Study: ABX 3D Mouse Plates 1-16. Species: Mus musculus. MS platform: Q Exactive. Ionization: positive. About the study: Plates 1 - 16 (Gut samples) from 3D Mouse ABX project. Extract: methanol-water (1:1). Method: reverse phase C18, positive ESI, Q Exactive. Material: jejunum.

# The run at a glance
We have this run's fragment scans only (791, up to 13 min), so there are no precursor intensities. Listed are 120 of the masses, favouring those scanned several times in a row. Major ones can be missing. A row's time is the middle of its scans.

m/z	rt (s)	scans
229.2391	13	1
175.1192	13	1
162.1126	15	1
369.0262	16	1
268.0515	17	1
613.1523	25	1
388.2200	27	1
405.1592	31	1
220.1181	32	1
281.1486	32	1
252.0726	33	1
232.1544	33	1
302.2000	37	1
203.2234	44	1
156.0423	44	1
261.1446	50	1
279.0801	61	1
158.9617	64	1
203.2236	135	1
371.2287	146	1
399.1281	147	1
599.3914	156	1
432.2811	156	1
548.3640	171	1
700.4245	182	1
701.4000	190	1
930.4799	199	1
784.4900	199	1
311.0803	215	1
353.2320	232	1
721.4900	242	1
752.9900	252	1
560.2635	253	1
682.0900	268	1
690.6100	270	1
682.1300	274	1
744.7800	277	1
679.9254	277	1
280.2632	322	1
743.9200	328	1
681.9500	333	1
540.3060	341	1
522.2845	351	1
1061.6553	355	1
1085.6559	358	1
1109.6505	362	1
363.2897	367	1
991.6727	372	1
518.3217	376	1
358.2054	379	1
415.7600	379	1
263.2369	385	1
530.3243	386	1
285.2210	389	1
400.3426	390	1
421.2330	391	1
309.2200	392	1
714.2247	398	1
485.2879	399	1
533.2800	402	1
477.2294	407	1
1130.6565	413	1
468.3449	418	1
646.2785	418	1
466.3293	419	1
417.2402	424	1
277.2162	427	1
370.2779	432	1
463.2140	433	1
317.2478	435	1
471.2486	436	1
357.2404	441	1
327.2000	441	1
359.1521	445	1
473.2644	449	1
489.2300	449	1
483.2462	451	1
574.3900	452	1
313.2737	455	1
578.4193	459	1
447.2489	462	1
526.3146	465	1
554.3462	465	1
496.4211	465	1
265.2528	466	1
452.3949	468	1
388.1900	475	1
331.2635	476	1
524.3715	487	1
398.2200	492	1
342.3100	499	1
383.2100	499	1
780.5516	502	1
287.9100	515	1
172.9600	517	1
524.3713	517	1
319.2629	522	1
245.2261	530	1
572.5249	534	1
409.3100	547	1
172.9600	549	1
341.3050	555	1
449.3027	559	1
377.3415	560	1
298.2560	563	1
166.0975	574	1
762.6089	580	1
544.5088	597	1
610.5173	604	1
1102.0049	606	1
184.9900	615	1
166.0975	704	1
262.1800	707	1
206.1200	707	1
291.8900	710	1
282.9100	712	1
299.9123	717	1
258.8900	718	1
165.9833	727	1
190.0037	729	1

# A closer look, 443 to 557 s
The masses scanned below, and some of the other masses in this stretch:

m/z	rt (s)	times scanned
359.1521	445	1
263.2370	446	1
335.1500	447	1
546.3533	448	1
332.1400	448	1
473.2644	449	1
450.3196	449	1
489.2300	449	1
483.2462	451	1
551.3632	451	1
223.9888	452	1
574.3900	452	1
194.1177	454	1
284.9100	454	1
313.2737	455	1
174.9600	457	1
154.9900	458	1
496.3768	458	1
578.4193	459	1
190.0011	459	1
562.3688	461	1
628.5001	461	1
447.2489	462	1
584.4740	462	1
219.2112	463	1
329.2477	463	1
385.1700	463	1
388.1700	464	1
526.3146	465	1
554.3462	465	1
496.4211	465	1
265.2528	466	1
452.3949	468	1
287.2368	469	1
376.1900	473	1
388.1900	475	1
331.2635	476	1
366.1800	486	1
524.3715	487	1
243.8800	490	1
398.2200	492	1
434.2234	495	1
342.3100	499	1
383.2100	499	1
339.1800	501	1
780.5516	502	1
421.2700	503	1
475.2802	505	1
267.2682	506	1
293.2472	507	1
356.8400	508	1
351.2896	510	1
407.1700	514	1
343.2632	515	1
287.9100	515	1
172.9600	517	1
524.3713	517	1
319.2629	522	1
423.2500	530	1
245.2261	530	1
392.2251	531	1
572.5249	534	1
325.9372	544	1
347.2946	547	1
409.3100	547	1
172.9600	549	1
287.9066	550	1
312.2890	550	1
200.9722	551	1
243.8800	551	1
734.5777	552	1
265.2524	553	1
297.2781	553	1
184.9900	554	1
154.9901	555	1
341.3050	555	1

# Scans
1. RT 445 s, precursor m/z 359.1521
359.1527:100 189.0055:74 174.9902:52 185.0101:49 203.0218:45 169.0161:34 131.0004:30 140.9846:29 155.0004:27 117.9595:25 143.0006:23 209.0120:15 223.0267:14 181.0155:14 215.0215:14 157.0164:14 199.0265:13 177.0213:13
Reads as metal adduct ion. Confidence 0.81.

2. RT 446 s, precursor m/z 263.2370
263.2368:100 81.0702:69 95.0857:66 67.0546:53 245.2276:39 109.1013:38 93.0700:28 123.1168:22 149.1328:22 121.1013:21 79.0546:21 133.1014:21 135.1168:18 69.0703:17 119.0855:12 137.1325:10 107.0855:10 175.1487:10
Composition C18H31O+; not identified further. Confidence 1.00.
Peak formulas, by exact mass:
- 263.2368 = C18H31O+ (precursor)
- 245.2276 = C18H29+
- 175.1487 = C13H19+
- 149.1328 = C11H17+
- 137.1325 = C10H17+
- 135.1168 = C10H15+
- 133.1014 = C10H13+
- 123.1168 = C9H15+
- 121.1013 = C9H13+
- 119.0855 = C9H11+
- 109.1013 = C8H13+
- 107.0855 = C8H11+
- 95.0857 = C7H11+
- 93.0700 = C7H9+
- 81.0702 = C6H9+
- 79.0546 = C6H7+
- 69.0703 = C5H9+
- 67.0546 = C5H7+

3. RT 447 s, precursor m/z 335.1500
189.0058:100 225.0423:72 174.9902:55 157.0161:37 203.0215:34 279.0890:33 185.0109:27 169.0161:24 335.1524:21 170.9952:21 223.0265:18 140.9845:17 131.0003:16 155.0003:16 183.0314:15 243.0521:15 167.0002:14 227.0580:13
Reads as nickel adduct ion (NiC16H27N3O+). Confidence 0.84.

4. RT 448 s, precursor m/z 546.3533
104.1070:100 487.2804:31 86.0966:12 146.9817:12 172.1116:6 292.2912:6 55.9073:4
Tentatively the lipid LPC 18:0 (C26H54NO7P, [M+Na]+). Confidence 0.62.
Peak formulas, by exact mass:
- 487.2804 = C23H45NaO7P+
- 172.1116 = C12H14N+
- 146.9817 = C2H5NaO4P+
- 104.1070 = C5H14NO+
- 86.0966 = C5H12N+

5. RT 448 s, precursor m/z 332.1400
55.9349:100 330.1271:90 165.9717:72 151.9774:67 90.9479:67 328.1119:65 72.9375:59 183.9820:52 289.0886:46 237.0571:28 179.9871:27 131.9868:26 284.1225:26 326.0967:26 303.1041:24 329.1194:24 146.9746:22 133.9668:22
Reads as iron adduct ion (FeC14H27N3ONa+). Confidence 0.72.

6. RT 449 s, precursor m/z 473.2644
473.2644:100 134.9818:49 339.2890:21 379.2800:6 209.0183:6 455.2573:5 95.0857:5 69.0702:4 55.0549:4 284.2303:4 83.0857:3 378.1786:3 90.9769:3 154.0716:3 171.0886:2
Tentatively CCCCCCCCC=CCCCCCCCC(=O)OCC(O)COP(=O)(O)OC or a related isomer (C22H43O7P, [M+Na]+). Confidence 0.53.
Peak formulas, by exact mass:
- 473.2644 = C22H43NaO7P+ (precursor)
- 339.2890 = C21H39O3+
- 209.0183 = C4H11NaO6P+
- 134.9818 = CH5NaO4P+
- 95.0857 = C7H11+
- 83.0857 = C6H11+
- 69.0702 = C5H9+
- 55.0549 = C4H7+

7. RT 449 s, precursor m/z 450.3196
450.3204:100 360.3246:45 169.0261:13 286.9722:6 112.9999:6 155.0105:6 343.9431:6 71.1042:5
Tentative composition C24H45NNaO5+. This scan alone may not settle the call. Confidence 0.72.
Peak formulas, by exact mass:
- 450.3204 = C24H45NNaO5+ (precursor)
- 360.3246 = C22H43NNaO+

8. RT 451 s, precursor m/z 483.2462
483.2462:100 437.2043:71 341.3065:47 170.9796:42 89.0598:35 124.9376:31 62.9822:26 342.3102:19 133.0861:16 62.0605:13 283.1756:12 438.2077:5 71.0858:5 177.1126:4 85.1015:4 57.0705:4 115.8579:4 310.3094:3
Neutral losses: C2H6O to 437.2043. Small ions: 133.0861 C6H13O3+, 89.0598 C4H9O2+, 85.1015 C6H13+, 71.0858 C5H11+, 62.0605 C2H8NO+, 57.0705 C4H9+. Commonly read as 133.0861 (polyethylene glycol unit), 89.0598 (polyethylene glycol unit), though other structures fit. Formula: undetermined. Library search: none.

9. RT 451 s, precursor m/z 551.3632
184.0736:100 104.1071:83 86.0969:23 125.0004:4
Small ions: 104.1071 C5H14NO+, 86.0969 C5H12N+. Commonly read as 104.1071 (choline), though other structures fit. Formula: undetermined. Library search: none.

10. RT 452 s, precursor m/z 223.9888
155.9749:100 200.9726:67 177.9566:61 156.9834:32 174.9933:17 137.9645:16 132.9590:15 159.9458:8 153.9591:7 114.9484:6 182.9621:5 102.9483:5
Reads as inorganic or metal-containing ion. Confidence 0.80.

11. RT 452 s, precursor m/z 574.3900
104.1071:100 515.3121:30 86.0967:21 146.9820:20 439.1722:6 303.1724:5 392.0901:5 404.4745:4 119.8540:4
Tentatively the lipid LPC 22:3 (C30H56NO7P, [M+H]+). This scan alone may not settle the call. Confidence 0.67.
Peak formulas, by exact mass:
- 515.3121 = C27H48O7P+
- 303.1724 = C15H28O4P+
- 104.1071 = C5H14NO+
- 86.0967 = C5H12N+

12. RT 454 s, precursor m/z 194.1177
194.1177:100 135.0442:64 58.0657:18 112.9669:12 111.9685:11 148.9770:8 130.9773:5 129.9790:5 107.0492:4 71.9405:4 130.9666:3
C11H16NO2+; most likely C11H16NO2 as [M]+. No structure assigned. Confidence 0.75.
Peak formulas, by exact mass:
- 194.1177 = C11H16NO2+ (precursor)
- 135.0442 = C8H7O2+
- 107.0492 = C7H7O+
- 58.0657 = C3H8N+
Candidates for C11H16NO2 [M]+, with the chance of each:
- (4-carboxyphenyl)methyl-trimethylazanium, C[N+](C)(C)Cc1ccc(C(=O)O)cc1: 52%
- not listed: 48%

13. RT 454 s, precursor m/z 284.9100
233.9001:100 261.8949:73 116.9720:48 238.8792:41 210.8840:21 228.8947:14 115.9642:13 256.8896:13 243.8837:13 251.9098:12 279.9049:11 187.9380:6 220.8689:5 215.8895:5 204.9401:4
Reads as inorganic or metal-containing ion. Confidence 0.80.

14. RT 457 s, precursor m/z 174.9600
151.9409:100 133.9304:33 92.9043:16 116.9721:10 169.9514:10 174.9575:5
Reads as inorganic or metal-containing ion. Confidence 0.80.

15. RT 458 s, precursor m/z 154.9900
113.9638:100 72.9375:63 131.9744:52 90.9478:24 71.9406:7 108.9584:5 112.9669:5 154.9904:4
Reads as inorganic or metal-containing ion. Confidence 0.80.

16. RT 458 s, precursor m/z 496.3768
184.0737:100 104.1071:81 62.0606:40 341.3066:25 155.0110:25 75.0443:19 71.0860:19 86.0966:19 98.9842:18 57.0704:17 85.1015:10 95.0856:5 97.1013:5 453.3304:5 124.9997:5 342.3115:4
Tentatively the lipid LPC O-17:0 (C25H54NO6P, [M+H]+). Confidence 0.58.
Peak formulas, by exact mass:
- 341.3066 = C21H41O3+
- 184.0737 = C5H15NO4P+
- 155.0110 = C3H8O5P+
- 124.9997 = C2H6O4P+
- 104.1071 = C5H14NO+
- 98.9842 = H4O4P+
- 97.1013 = C7H13+
- 95.0856 = C7H11+
- 86.0966 = C5H12N+
- 85.1015 = C6H13+
- 75.0443 = C3H7O2+
- 71.0860 = C5H11+
- 62.0606 = C2H8NO+
- 57.0704 = C4H9+

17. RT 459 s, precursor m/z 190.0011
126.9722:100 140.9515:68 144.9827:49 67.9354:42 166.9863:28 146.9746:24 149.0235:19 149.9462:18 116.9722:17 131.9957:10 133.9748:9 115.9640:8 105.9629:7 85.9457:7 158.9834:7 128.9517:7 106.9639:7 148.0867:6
Reads as inorganic or metal-containing ion. Confidence 0.80.

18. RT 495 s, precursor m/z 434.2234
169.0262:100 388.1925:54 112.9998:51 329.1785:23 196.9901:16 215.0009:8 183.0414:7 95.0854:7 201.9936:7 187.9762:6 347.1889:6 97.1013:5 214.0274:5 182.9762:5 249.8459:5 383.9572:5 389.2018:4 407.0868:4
Small ions: 97.1013 C7H13+, 95.0854 C7H11+. Formula: undetermined. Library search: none.

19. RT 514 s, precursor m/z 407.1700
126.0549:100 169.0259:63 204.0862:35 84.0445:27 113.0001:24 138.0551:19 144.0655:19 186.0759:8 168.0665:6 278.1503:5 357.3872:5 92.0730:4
Small ions: 144.0655 C6H10NO3+, 138.0551 C7H8NO2+, 126.0549 C6H8NO2+, 84.0445 C4H6NO+. Commonly read as 84.0445 (glutamate or glutamine fragment), though other structures fit. Formula: undetermined. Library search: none.

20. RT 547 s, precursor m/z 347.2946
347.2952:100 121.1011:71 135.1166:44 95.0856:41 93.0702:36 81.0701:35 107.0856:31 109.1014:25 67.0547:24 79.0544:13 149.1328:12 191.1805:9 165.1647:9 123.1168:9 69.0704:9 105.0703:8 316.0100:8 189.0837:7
Tentatively the lipid FA 23:4 (C23H38O2, [M+H]+). Confidence 0.68.
Peak formulas, by exact mass:
- 347.2952 = C23H39O2+ (precursor)
- 191.1805 = C14H23+
- 165.1647 = C12H21+
- 149.1328 = C11H17+
- 135.1166 = C10H15+
- 123.1168 = C9H15+
- 121.1011 = C9H13+
- 109.1014 = C8H13+
- 107.0856 = C8H11+
- 105.0703 = C8H9+
- 95.0856 = C7H11+
- 93.0702 = C7H9+
- 81.0701 = C6H9+
- 79.0544 = C6H7+
- 69.0704 = C5H9+
- 67.0547 = C5H7+

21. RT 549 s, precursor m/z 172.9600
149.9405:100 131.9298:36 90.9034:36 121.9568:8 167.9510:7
Reads as inorganic or metal-containing ion. Confidence 0.80.

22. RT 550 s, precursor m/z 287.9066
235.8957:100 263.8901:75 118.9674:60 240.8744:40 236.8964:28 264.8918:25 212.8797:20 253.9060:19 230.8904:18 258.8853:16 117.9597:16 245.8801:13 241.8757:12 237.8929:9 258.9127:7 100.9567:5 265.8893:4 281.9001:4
Reads as inorganic or metal-containing ion. Confidence 0.80.

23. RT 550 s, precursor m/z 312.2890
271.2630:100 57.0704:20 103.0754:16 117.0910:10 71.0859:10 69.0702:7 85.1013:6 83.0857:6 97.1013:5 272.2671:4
Tentative composition C19H38NO2+. Confidence 0.75.
Peak formulas, by exact mass:
- 271.2630 = C17H35O2+
- 117.0910 = C6H13O2+
- 103.0754 = C5H11O2+
- 97.1013 = C7H13+
- 85.1013 = C6H13+
- 83.0857 = C6H11+
- 71.0859 = C5H11+
- 69.0702 = C5H9+
- 57.0704 = C4H9+

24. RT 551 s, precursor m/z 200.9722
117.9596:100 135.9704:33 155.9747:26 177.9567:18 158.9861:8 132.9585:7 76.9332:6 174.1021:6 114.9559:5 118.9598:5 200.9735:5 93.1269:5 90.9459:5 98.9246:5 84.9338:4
Reads as inorganic or metal-containing ion. Confidence 0.80.

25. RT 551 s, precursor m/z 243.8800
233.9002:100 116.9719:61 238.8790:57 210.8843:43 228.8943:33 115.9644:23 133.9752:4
Reads as inorganic or metal-containing ion. Confidence 0.80.

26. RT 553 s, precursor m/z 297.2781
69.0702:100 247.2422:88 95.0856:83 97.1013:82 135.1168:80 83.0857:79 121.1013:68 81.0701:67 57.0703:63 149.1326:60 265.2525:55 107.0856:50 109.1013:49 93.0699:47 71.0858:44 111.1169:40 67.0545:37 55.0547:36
Tentatively the lipid FA 18:1 methyl ester (C19H36O2, [M+H]+). Confidence 0.65.
Peak formulas, by exact mass:
- 265.2525 = C18H33O+
- 247.2422 = C18H31+
- 149.1326 = C11H17+
- 135.1168 = C10H15+
- 121.1013 = C9H13+
- 111.1169 = C8H15+
- 109.1013 = C8H13+
- 107.0856 = C8H11+
- 97.1013 = C7H13+
- 95.0856 = C7H11+
- 93.0699 = C7H9+
- 83.0857 = C6H11+
- 81.0701 = C6H9+
- 71.0858 = C5H11+
- 69.0702 = C5H9+
- 67.0545 = C5H7+
- 57.0703 = C4H9+
- 55.0547 = C4H7+

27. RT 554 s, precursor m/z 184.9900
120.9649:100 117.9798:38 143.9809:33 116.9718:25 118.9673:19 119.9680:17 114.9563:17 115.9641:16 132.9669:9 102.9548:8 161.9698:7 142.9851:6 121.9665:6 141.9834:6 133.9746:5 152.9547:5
Reads as inorganic or metal-containing ion. Confidence 0.80.

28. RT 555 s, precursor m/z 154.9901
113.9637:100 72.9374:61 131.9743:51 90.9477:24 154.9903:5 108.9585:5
Reads as inorganic or metal-containing ion. Confidence 0.80.

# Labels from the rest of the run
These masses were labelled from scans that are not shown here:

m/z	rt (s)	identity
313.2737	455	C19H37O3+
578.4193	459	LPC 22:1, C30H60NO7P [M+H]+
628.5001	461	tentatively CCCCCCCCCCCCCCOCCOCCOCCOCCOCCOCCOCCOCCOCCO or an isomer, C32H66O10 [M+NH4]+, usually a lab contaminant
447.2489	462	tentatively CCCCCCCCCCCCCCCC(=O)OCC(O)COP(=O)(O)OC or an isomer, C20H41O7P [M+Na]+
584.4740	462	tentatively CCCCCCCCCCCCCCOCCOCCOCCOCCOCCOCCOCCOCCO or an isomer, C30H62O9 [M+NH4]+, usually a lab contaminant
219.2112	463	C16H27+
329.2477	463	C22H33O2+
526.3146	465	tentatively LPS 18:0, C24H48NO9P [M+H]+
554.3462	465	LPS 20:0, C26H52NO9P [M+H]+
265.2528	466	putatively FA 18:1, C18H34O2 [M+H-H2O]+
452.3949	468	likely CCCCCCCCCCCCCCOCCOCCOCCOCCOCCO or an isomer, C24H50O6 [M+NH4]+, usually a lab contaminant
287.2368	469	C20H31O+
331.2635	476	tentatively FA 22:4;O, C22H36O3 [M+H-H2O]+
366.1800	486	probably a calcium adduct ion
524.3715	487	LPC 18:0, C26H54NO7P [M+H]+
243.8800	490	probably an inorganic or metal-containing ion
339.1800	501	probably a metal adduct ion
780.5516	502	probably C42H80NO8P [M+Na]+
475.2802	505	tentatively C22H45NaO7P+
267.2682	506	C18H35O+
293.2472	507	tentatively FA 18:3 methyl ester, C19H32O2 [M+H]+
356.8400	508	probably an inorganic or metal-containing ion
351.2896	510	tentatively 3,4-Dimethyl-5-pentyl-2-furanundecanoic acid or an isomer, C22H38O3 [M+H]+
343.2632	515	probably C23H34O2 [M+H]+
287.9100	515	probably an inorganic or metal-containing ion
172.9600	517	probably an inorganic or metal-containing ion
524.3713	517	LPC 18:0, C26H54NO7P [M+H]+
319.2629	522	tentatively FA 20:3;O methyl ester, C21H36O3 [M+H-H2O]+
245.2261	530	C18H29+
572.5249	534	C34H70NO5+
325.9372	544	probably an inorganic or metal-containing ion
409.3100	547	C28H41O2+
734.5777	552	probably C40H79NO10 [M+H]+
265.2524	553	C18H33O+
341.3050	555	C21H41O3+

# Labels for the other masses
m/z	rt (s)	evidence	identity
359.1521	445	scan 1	probably a metal adduct ion
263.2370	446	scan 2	C18H31O+
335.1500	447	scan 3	probably a nickel adduct ion
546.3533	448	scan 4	tentatively LPC 18:0, C26H54NO7P [M+Na]+
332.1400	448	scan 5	probably an iron adduct ion
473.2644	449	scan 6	tentatively CCCCCCCCC=CCCCCCCCC(=O)OCC(O)COP(=O)(O)OC or an isomer, C22H43O7P [M+Na]+
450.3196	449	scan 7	tentatively C24H45NNaO5+
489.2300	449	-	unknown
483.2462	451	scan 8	unknown
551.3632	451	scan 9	unknown
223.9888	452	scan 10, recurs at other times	probably an inorganic or metal-containing ion (perhaps background, or a peak's tail)
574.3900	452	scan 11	tentatively LPC 22:3, C30H56NO7P [M+H]+
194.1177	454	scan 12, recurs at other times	probably C11H16NO2 [M]+ (perhaps background, or a peak's tail)
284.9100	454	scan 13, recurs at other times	probably an inorganic or metal-containing ion (perhaps background, or a peak's tail)
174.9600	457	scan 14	probably an inorganic or metal-containing ion
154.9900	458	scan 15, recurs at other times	probably an inorganic or metal-containing ion (perhaps background, or a peak's tail)
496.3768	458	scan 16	tentatively LPC O-17:0, C25H54NO6P [M+H]+
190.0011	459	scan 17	probably an inorganic or metal-containing ion
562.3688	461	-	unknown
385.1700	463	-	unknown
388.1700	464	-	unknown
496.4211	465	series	likely an ethoxylated polymer, in a series 44.026 Da apart in neutral mass
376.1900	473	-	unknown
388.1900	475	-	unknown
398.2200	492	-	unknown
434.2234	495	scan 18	unknown
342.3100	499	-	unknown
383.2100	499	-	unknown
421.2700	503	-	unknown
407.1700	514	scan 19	unknown
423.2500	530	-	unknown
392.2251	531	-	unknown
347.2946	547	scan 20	tentatively FA 23:4, C23H38O2 [M+H]+
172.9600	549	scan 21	probably an inorganic or metal-containing ion
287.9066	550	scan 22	probably an inorganic or metal-containing ion
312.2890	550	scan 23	tentatively C19H38NO2+
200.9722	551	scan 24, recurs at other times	probably an inorganic or metal-containing ion (perhaps background, or a peak's tail)
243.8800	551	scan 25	probably an inorganic or metal-containing ion
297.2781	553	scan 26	tentatively FA 18:1 methyl ester, C19H36O2 [M+H]+
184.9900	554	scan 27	probably an inorganic or metal-containing ion
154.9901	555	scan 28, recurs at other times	probably an inorganic or metal-containing ion (perhaps background, or a peak's tail)